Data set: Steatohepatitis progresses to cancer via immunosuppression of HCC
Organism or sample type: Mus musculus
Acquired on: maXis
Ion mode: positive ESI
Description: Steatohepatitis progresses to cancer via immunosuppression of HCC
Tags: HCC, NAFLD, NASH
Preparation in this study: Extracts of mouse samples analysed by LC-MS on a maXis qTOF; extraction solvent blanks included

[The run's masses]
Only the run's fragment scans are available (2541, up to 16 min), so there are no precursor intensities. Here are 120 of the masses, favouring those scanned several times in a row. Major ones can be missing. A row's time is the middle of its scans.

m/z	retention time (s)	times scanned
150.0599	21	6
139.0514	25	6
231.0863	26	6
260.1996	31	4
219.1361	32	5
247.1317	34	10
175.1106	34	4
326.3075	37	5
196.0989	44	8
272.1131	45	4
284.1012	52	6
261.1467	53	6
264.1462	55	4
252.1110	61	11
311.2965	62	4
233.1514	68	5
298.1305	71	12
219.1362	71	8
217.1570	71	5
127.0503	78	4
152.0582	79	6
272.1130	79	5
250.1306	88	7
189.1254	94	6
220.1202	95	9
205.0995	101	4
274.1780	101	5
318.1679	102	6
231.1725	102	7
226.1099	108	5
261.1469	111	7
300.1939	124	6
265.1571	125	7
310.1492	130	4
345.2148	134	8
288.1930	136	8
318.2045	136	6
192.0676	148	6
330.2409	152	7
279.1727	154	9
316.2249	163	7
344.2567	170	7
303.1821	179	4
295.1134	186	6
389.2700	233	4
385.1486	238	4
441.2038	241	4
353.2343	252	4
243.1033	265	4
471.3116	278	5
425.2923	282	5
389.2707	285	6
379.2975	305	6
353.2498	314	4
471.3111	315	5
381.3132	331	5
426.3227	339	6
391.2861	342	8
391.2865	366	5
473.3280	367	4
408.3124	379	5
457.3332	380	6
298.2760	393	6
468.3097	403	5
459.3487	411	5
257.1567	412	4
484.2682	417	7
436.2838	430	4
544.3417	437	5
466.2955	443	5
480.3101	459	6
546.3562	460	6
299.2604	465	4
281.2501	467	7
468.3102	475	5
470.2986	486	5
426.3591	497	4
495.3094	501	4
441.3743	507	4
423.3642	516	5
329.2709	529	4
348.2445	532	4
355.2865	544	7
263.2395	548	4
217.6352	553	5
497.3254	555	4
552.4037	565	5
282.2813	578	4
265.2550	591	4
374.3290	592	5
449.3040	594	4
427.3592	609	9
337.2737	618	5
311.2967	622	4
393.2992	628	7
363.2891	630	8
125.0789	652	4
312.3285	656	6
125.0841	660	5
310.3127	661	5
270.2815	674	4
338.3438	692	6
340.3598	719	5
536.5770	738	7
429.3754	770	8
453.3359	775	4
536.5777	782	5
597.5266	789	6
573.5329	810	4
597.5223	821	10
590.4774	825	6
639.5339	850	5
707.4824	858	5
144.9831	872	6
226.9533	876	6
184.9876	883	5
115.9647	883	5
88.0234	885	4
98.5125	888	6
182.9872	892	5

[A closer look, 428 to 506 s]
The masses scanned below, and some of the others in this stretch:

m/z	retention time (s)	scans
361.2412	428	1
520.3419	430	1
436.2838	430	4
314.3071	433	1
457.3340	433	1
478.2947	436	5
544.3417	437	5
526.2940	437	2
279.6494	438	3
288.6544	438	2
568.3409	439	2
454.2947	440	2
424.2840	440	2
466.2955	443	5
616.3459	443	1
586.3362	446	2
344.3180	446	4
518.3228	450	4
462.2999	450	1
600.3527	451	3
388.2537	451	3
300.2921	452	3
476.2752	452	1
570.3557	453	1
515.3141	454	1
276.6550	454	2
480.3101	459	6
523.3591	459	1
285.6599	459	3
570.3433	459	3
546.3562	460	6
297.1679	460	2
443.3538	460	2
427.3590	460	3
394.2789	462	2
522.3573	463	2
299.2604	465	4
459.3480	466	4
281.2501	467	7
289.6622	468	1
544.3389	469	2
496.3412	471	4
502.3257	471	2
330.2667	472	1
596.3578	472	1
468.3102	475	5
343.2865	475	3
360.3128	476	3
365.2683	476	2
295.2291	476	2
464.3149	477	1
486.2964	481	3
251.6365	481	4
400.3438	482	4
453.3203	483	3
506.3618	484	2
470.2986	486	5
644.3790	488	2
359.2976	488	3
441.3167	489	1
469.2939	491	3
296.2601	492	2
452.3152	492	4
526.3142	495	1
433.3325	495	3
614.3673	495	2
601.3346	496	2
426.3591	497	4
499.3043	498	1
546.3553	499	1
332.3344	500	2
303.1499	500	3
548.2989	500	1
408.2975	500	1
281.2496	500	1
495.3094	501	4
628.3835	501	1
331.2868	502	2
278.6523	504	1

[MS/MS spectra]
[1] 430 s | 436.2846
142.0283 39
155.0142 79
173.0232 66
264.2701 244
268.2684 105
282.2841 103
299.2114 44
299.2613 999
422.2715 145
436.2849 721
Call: Ion formula C21H43NO6P+; adduct and structure open. A better scan would help confirm this.
Peak formulas, by exact mass: m/z 436.2849 C21H43NO6P+ precursor; m/z 422.2715 C20H41NO6P+; m/z 299.2613 C18H35O3+; m/z 264.2701 C18H34N+

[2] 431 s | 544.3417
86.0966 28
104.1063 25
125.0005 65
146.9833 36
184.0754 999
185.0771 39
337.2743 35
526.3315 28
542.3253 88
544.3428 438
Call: Tentatively the lipid LPC 20:4 (C28H50NO7P, [M+H]+).
Peak formulas, by exact mass: m/z 544.3428 C28H51NO7P+ precursor; m/z 125.0005 C2H6O4P+

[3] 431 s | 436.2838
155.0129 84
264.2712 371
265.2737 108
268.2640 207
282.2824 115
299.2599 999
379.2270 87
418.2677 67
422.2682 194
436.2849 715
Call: Ion formula C21H43NO6P+; adduct and structure open. A better scan would help confirm this.
Peak formulas, by exact mass: m/z 436.2849 C21H43NO6P+ precursor; m/z 422.2682 C20H41NO6P+; m/z 379.2270 C18H36O6P+; m/z 299.2599 C18H35O3+; m/z 282.2824 C18H36NO+; m/z 268.2640 C17H34NO+; m/z 264.2712 C18H34N+

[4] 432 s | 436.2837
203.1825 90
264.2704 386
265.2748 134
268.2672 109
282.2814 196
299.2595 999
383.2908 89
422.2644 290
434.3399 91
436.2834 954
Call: Best ion formula, uncertain: C21H43NO6P+. A better scan would help confirm this.
Peak formulas, by exact mass: m/z 436.2834 C21H43NO6P+ precursor; m/z 422.2644 C20H41NO6P+; m/z 299.2595 C18H35O3+; m/z 282.2814 C18H36NO+; m/z 268.2672 C17H34NO+; m/z 264.2704 C18H34N+; m/z 203.1825 C15H23+

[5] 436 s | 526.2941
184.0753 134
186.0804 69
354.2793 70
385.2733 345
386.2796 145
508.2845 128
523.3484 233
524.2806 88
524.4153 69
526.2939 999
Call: Best ion formula, uncertain: C27H45NO7P+.

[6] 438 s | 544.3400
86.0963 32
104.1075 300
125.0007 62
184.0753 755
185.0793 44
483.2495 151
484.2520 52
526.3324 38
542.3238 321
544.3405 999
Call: Likely the lipid LPC 20:4 (C28H50NO7P, [M+H]+).
Peak formulas, by exact mass: m/z 544.3405 C28H51NO7P+ precursor; m/z 526.3324 C28H49NO6P+; m/z 125.0007 C2H6O4P+; m/z 104.1075 C5H14NO+; m/z 86.0963 C5H12N+

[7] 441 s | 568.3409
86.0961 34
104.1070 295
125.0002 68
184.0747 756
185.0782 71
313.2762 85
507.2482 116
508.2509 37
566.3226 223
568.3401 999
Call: Likely the lipid LPC 22:6 (C30H50NO7P, [M+H]+).
Peak formulas, by exact mass: m/z 568.3401 C30H51NO7P+ precursor; m/z 313.2762 C19H37O3+; m/z 125.0002 C2H6O4P+; m/z 104.1070 C5H14NO+; m/z 86.0961 C5H12N+

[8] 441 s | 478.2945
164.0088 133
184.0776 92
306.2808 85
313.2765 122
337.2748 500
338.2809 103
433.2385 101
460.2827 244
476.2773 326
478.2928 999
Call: Best ion formula, uncertain: C23H45NO7P+. Likely class: Glycerophospholipids.
Peak formulas, by exact mass: m/z 478.2928 C23H45NO7P+ precursor; m/z 460.2827 C23H43NO6P+; m/z 433.2385 C21H38O7P+; m/z 337.2748 C21H37O3+; m/z 313.2765 C19H37O3+; m/z 306.2808 C20H36NO+; m/z 184.0776 C12H10NO+

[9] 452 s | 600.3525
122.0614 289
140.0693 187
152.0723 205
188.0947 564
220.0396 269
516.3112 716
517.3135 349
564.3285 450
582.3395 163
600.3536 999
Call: Formula C34H42FN7O2 ([M+H]+), rings plus double bonds: 17. No structure assigned.
Peak formulas, by exact mass: m/z 600.3536 C34H43FN7O2+ precursor; m/z 582.3395 C34H41FN7O+; m/z 564.3285 C34H39FN7+; m/z 152.0723 C8H10NO2+

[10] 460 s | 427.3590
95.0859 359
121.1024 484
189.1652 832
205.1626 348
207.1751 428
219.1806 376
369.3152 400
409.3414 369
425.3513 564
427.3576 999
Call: Best ion formula, uncertain: C29H47O2+.
Peak formulas, by exact mass: m/z 427.3576 C29H47O2+ precursor; m/z 369.3152 C26H41O+; m/z 207.1751 C14H23O+; m/z 189.1652 C14H21+; m/z 121.1024 C9H13+; m/z 95.0859 C7H11+

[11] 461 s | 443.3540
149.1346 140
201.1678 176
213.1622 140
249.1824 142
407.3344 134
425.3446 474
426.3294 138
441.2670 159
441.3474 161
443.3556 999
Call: Best ion formula, uncertain: C29H47O3+.

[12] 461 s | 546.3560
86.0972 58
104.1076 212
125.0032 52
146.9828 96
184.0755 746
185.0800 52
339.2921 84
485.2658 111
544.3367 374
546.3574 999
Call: Tentatively the lipid LPC 20:3 (C28H52NO7P, [M+H]+).
Peak formulas, by exact mass: m/z 546.3574 C28H53NO7P+ precursor; m/z 339.2921 C21H39O3+; m/z 104.1076 C5H14NO+; m/z 86.0972 C5H12N+

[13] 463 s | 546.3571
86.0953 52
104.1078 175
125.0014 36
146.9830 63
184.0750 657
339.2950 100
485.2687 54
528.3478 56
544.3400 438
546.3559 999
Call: Tentatively the lipid LPC 20:3 (C28H52NO7P, [M+H]+).
Peak formulas, by exact mass: m/z 546.3559 C28H53NO7P+ precursor; m/z 528.3478 C28H51NO6P+; m/z 339.2950 C21H39O3+; m/z 146.9830 C4H4O4P+; m/z 125.0014 C2H6O4P+; m/z 104.1078 C5H14NO+; m/z 86.0953 C5H12N+

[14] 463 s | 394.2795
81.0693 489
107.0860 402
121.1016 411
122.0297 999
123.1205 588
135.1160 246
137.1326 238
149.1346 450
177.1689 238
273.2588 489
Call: Likely formula C23H39NO2S ([M+H]+, ion C23H40NO2S+). A better scan would help confirm this.
Peak formulas, by exact mass: m/z 273.2588 C20H33+; m/z 149.1346 C11H17+; m/z 137.1326 C10H17+; m/z 135.1160 C10H15+; m/z 121.1016 C9H13+; m/z 107.0860 C8H11+; m/z 81.0693 C6H9+
Possible structures for C23H39NO2S [M+H]+ (probability): S-geranylgeranyl-cysteine, CC(C)=CCCC(C)=CCCC(C)=CCCC(C)=CCSCC(N)C(=O)O: 0.09; CC(C)=CCCC(C)=CCCC(C)=CCCC(C)=CCNC(CS)C(=O)O: 0.05; something else: 0.86

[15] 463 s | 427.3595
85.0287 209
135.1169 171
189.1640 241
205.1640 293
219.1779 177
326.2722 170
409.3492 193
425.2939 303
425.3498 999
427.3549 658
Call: Best ion formula, uncertain: C29H47O2+.

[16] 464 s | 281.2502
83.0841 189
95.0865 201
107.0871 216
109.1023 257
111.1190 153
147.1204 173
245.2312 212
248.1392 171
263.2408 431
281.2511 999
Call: Ion formula C18H33O2+; adduct and structure open.

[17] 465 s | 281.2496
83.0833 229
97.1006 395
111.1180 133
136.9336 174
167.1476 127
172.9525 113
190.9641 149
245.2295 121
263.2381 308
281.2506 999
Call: Ion formula C18H33O2+; adduct and structure open.

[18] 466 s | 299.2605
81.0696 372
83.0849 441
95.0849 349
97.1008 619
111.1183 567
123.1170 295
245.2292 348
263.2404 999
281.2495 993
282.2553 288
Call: Ion formula C18H35O3+; adduct and structure open.
Peak formulas, by exact mass: m/z 281.2495 C18H33O2+; m/z 263.2404 C18H31O+; m/z 245.2292 C18H29+; m/z 123.1170 C9H15+; m/z 111.1183 C8H15+; m/z 97.1008 C7H13+; m/z 95.0849 C7H11+; m/z 83.0849 C6H11+; m/z 81.0696 C6H9+

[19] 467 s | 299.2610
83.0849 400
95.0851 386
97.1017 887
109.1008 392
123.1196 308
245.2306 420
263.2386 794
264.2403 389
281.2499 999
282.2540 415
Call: Ion formula C18H35O3+; adduct and structure open.
Peak formulas, by exact mass: m/z 281.2499 C18H33O2+; m/z 263.2386 C18H31O+; m/z 109.1008 C8H13+; m/z 97.1017 C7H13+; m/z 95.0851 C7H11+; m/z 83.0849 C6H11+

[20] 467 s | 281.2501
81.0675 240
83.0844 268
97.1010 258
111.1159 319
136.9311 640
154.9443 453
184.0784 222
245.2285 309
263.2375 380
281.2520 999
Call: Best ion formula, uncertain: C18H33O2+.

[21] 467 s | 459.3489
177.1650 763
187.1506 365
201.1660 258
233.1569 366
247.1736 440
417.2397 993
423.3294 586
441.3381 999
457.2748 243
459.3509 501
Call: Best ion formula, uncertain: C29H47O4+. A better scan would help confirm this.
Peak formulas, by exact mass: m/z 459.3509 C29H47O4+ precursor; m/z 441.3381 C29H45O3+; m/z 423.3294 C29H43O2+; m/z 233.1569 C15H21O2+; m/z 201.1660 C15H21+; m/z 187.1506 C14H19+; m/z 177.1650 C13H21+

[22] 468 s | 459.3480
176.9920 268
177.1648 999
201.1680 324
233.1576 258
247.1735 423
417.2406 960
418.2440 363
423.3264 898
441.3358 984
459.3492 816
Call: Ion formula C29H47O4+; adduct and structure open.

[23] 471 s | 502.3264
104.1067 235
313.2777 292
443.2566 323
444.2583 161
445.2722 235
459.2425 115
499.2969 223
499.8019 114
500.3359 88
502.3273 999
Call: Tentatively the lipid LPC O-16:1 (C24H50NO6P, [M+Na]+).
Peak formulas, by exact mass: m/z 502.3273 C24H50NNaO6P+ precursor; m/z 445.2722 C21H43NaO6P+; m/z 443.2566 C21H41NaO6P+; m/z 104.1067 C5H14NO+

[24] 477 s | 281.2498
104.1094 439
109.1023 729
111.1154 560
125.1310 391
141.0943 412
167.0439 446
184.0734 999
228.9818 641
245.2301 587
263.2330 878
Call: Losses from the precursor: 2 H2O to 245.2301. Small ions: 109.1023 C8H13+. Formula: undetermined. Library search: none.

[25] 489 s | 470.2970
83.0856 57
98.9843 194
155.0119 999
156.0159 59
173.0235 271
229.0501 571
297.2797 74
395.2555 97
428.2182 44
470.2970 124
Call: Likely the lipid LPG O-16:1 (C22H45O8P, [M+H]+). What was isolated is the M+1 isotope of that ion.

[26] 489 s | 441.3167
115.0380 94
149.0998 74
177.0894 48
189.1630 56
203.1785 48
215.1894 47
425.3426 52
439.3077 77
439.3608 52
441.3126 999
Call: Formula: undetermined. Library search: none.

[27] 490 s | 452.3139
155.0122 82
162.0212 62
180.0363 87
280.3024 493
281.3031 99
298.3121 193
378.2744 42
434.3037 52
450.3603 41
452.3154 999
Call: Likely formula C22H46NO6P ([M+H]+, ion C22H47NO6P+).
Peak formulas, by exact mass: m/z 452.3154 C22H47NO6P+ precursor; m/z 434.3037 C22H45NO5P+; m/z 378.2744 C19H41NO4P+; m/z 298.3121 C19H40NO+; m/z 280.3024 C19H38N+

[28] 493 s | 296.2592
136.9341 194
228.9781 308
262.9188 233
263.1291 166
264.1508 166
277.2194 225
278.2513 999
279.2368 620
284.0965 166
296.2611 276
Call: Best ion formula, uncertain: C18H34NO2+. Some main peaks are unassigned, so the spectrum may be mixed.

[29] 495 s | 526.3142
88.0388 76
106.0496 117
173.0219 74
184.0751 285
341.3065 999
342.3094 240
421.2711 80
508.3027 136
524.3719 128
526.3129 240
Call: Tentatively the lipid LPS 18:0 (C24H48NO9P, [M+H]+).
Peak formulas, by exact mass: m/z 526.3129 C24H49NO9P+ precursor; m/z 508.3027 C24H47NO8P+; m/z 421.2711 C21H42O6P+; m/z 341.3065 C21H41O3+; m/z 173.0219 C3H10O6P+; m/z 106.0496 C3H8NO3+; m/z 88.0388 C3H6NO2+

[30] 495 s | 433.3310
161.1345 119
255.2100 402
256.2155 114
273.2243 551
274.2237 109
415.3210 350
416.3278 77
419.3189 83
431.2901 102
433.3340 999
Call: Best ion formula, uncertain: C27H45O4+.
Peak formulas, by exact mass: m/z 433.3340 C27H45O4+ precursor; m/z 419.3189 C26H43O4+; m/z 415.3210 C27H43O3+; m/z 273.2243 C19H29O+; m/z 255.2100 C19H27+; m/z 161.1345 C12H17+
Possible structures for C27H44O4 [M+H]+ (probability): CC1COC(C2(O)OC3CC4C5CCC6CC(O)CCC6(C)C5CCC4(C)C3C2C)C1: 0.14; Barbourgenin, CC1C2C(CC3C4CCC5CC(O)CCC5(C)C4CCC32C)OC12CCC(CO)CO2: 0.06; CC1COC2(OC3CC4C5CCC6CC(O)CCC6(C)C5CCC4(C)C3C2C)C(O)C1: 0.05; CC1C2C(CC3C4CCC5CC(O)CCC5(C)C4CCC32C)OC12CCC(C)(O)CO2: 0.05; CC1COC2(OC3CC4C5CCC6CC(O)CCC6(C)C5CCC4(C)C3C2C)C1CO: 0.04; something else: 0.66

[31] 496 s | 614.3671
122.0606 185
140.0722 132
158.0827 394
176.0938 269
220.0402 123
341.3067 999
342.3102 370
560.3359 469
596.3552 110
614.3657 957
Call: Losses from the precursor: H2O to 596.3552, 3 H2O to 560.3359. Ranked ion formulas (unconfirmed): C30H52N3O10+, score 0.25. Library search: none.

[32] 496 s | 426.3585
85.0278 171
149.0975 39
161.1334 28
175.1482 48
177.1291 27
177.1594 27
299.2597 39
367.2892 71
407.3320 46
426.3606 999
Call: Best ion formula, uncertain: C25H48NO4+.
Peak formulas, by exact mass: m/z 426.3606 C25H48NO4+ precursor; m/z 367.2892 C22H39O4+; m/z 299.2597 C18H35O3+; m/z 177.1291 C12H17O+; m/z 175.1482 C13H19+; m/z 161.1334 C12H17+; m/z 149.0975 C10H13O+; m/z 85.0278 C4H5O2+

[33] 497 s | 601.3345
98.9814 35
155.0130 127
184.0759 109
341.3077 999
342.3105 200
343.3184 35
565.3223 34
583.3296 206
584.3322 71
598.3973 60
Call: Likely the lipid LPI 18:0 (C27H53O12P, [M+H]+).
Peak formulas, by exact mass: m/z 583.3296 C27H52O11P+; m/z 341.3077 C21H41O3+

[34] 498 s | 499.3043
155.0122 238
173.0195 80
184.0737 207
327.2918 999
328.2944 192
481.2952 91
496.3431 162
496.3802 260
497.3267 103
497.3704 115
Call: Tentatively the lipid LPG 17:0 (C23H47O9P, [M+H]+). A better scan would help confirm this.
Peak formulas, by exact mass: m/z 481.2952 C23H46O8P+; m/z 327.2918 C20H39O3+

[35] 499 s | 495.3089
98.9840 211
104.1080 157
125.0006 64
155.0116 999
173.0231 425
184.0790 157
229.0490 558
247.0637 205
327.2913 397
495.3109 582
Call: Likely the lipid LPG O-18:2 (C24H47O8P, [M+H]+).
Peak formulas, by exact mass: m/z 495.3109 C24H48O8P+ precursor; m/z 327.2913 C20H39O3+; m/z 125.0006 C2H6O4P+; m/z 98.9840 H4O4P+

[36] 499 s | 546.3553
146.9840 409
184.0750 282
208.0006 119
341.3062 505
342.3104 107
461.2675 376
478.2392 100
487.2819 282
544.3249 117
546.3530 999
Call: Likely the lipid LPC 18:0 (C26H54NO7P, [M+Na]+).
Peak formulas, by exact mass: m/z 546.3530 C26H54NNaO7P+ precursor; m/z 487.2819 C23H45NaO7P+; m/z 461.2675 C21H43NaO7P+; m/z 341.3062 C21H41O3+

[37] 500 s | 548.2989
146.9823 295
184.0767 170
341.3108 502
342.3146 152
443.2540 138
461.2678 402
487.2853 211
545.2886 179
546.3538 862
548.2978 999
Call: Ion formula C24H48NNaO9P+; adduct and structure open. Likely class: Glycerophospholipids.
Peak formulas, by exact mass: m/z 548.2978 C24H48NNaO9P+ precursor; m/z 341.3108 C21H41O3+; m/z 184.0767 C12H10NO+; m/z 146.9823 C2H5NaO4P+

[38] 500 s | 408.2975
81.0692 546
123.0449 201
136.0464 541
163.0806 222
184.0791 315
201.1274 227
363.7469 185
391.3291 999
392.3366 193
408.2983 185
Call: Best ion formula, uncertain: C24H42NO2S+. A better scan would help confirm this.

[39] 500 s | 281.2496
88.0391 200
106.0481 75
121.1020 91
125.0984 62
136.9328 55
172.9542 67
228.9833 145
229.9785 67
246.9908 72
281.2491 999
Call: Best ion formula, uncertain: C18H33O2+. A better scan would help confirm this.

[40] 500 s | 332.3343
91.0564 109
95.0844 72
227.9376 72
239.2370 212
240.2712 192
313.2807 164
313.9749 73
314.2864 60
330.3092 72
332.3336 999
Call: Best ion formula, uncertain: C23H42N+.

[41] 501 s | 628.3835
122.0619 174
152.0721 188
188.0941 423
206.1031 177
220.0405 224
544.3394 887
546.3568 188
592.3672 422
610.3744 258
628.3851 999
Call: Losses from the precursor: H2O to 610.3744, 2 H2O to 592.3672. Ranked ion formulas (unconfirmed): C29H59NO11P+, score 0.73; C31H54N3O10+, score 0.21. Top candidate: [M+H]+ of C29H58NO11P. If C29H59NO11P+: fragments: 610.3744 C29H57NO10P+, 546.3568 C28H53NO7P+, 544.3394 C28H51NO7P+, 206.1031 C8H16NO5+, 188.0941 C8H14NO4+, 152.0721 C8H10NO2+, 122.0619 C7H8NO+. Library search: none.

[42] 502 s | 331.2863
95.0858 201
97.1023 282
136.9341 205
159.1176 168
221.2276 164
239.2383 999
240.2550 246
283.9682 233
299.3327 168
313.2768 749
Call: Losses from the precursor: H2O to 313.2768. Ranked ion formulas (unconfirmed): C19H39O4+, score 0.64. Top candidate: [M+H]+ of C19H38O4. If C19H39O4+: assigned product ions: 313.2768 C19H37O3+, 239.2383 C16H31O+, 221.2276 C16H29+, 159.1176 C12H15+, 97.1023 C7H13+, 95.0858 C7H11+. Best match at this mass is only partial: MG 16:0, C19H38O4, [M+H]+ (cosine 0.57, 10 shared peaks).

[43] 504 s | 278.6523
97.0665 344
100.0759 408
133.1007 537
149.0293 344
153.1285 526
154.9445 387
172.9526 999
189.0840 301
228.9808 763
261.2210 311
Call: Likely inorganic or metal-containing ion. A better scan would help confirm this.

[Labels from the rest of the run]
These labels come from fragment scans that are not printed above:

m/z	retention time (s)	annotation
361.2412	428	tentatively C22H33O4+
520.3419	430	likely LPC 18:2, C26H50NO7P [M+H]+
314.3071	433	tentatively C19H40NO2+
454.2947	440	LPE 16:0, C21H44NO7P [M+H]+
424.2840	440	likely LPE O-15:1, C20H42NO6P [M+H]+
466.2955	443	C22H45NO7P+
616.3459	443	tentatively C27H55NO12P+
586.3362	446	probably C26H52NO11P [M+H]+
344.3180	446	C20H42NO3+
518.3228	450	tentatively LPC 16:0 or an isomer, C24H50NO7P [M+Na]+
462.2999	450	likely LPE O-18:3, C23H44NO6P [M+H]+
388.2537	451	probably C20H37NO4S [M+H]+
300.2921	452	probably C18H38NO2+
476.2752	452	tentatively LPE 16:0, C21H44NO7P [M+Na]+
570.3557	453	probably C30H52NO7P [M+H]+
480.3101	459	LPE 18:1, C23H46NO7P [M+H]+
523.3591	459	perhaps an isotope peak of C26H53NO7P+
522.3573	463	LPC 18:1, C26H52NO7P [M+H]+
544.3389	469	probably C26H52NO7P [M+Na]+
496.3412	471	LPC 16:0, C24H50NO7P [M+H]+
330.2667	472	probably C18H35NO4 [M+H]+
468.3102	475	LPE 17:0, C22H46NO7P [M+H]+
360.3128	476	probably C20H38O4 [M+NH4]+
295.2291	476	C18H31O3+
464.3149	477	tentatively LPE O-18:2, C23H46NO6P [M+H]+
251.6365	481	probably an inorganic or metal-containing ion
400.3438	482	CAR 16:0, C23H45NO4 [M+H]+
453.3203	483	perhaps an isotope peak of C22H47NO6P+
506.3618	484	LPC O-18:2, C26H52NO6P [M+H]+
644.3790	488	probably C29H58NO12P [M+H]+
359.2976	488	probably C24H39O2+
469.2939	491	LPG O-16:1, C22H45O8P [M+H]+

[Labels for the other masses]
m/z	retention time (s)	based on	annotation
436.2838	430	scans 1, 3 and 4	probably C21H43NO6P+
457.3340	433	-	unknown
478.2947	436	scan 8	tentatively C23H45NO7P+
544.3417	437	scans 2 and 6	likely LPC 20:4, C28H50NO7P [M+H]+
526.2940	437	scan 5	tentatively C27H45NO7P+
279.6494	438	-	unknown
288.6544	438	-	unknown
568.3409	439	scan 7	likely LPC 22:6, C30H50NO7P [M+H]+
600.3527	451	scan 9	probably C34H42FN7O2 [M+H]+
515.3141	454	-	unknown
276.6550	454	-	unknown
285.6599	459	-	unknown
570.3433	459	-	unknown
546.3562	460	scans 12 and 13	tentatively LPC 20:3, C28H52NO7P [M+H]+
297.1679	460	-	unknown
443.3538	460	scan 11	tentatively C29H47O3+
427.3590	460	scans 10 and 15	tentatively C29H47O2+
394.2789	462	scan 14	probably C23H39NO2S [M+H]+
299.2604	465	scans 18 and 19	C18H35O3+
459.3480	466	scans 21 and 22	tentatively C29H47O4+
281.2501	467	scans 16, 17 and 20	probably C18H33O2+
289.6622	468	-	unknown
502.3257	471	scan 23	tentatively LPC O-16:1, C24H50NO6P [M+Na]+
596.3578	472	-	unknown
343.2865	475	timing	probably [M+H]+ of the molecule that gives 360.3128 (C20H38O4)
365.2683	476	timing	probably [M+Na]+ of the molecule that gives 360.3128 (C20H38O4)
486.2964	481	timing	probably [M+Na]+ of the molecule that gives 464.3149 (tentatively LPE O-18:2)
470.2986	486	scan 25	perhaps an isotope peak of C22H46O8P+
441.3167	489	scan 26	unknown
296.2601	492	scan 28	tentatively C18H34NO2+ (the spectrum may be mixed)
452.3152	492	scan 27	probably C22H46NO6P [M+H]+
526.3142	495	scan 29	tentatively LPS 18:0, C24H48NO9P [M+H]+
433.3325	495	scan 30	tentatively C27H45O4+
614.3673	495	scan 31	unknown
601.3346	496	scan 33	likely LPI 18:0, C27H53O12P [M+H]+
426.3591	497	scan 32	tentatively C25H48NO4+
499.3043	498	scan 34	tentatively LPG 17:0, C23H47O9P [M+H]+
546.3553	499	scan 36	likely LPC 18:0, C26H54NO7P [M+Na]+
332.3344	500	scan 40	tentatively C23H42N+
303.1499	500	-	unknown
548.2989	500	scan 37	C24H48NNaO9P+
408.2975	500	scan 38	tentatively C24H42NO2S+
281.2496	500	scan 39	tentatively C18H33O2+
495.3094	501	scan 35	likely LPG O-18:2, C24H47O8P [M+H]+
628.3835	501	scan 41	unknown
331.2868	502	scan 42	unknown
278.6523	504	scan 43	probably an inorganic or metal-containing ion

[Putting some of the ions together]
- At 476 s, 3 masses probably come from one molecule, C20H38O4: 360.3128 [M+NH4]+, 343.2865 [M+H]+ and 365.2683 [M+Na]+.
- At 477 s, 2 masses probably come from one molecule, tentatively LPE O-18:2 (C23H46NO6P): 464.3149 [M+H]+ and 486.2964 [M+Na]+.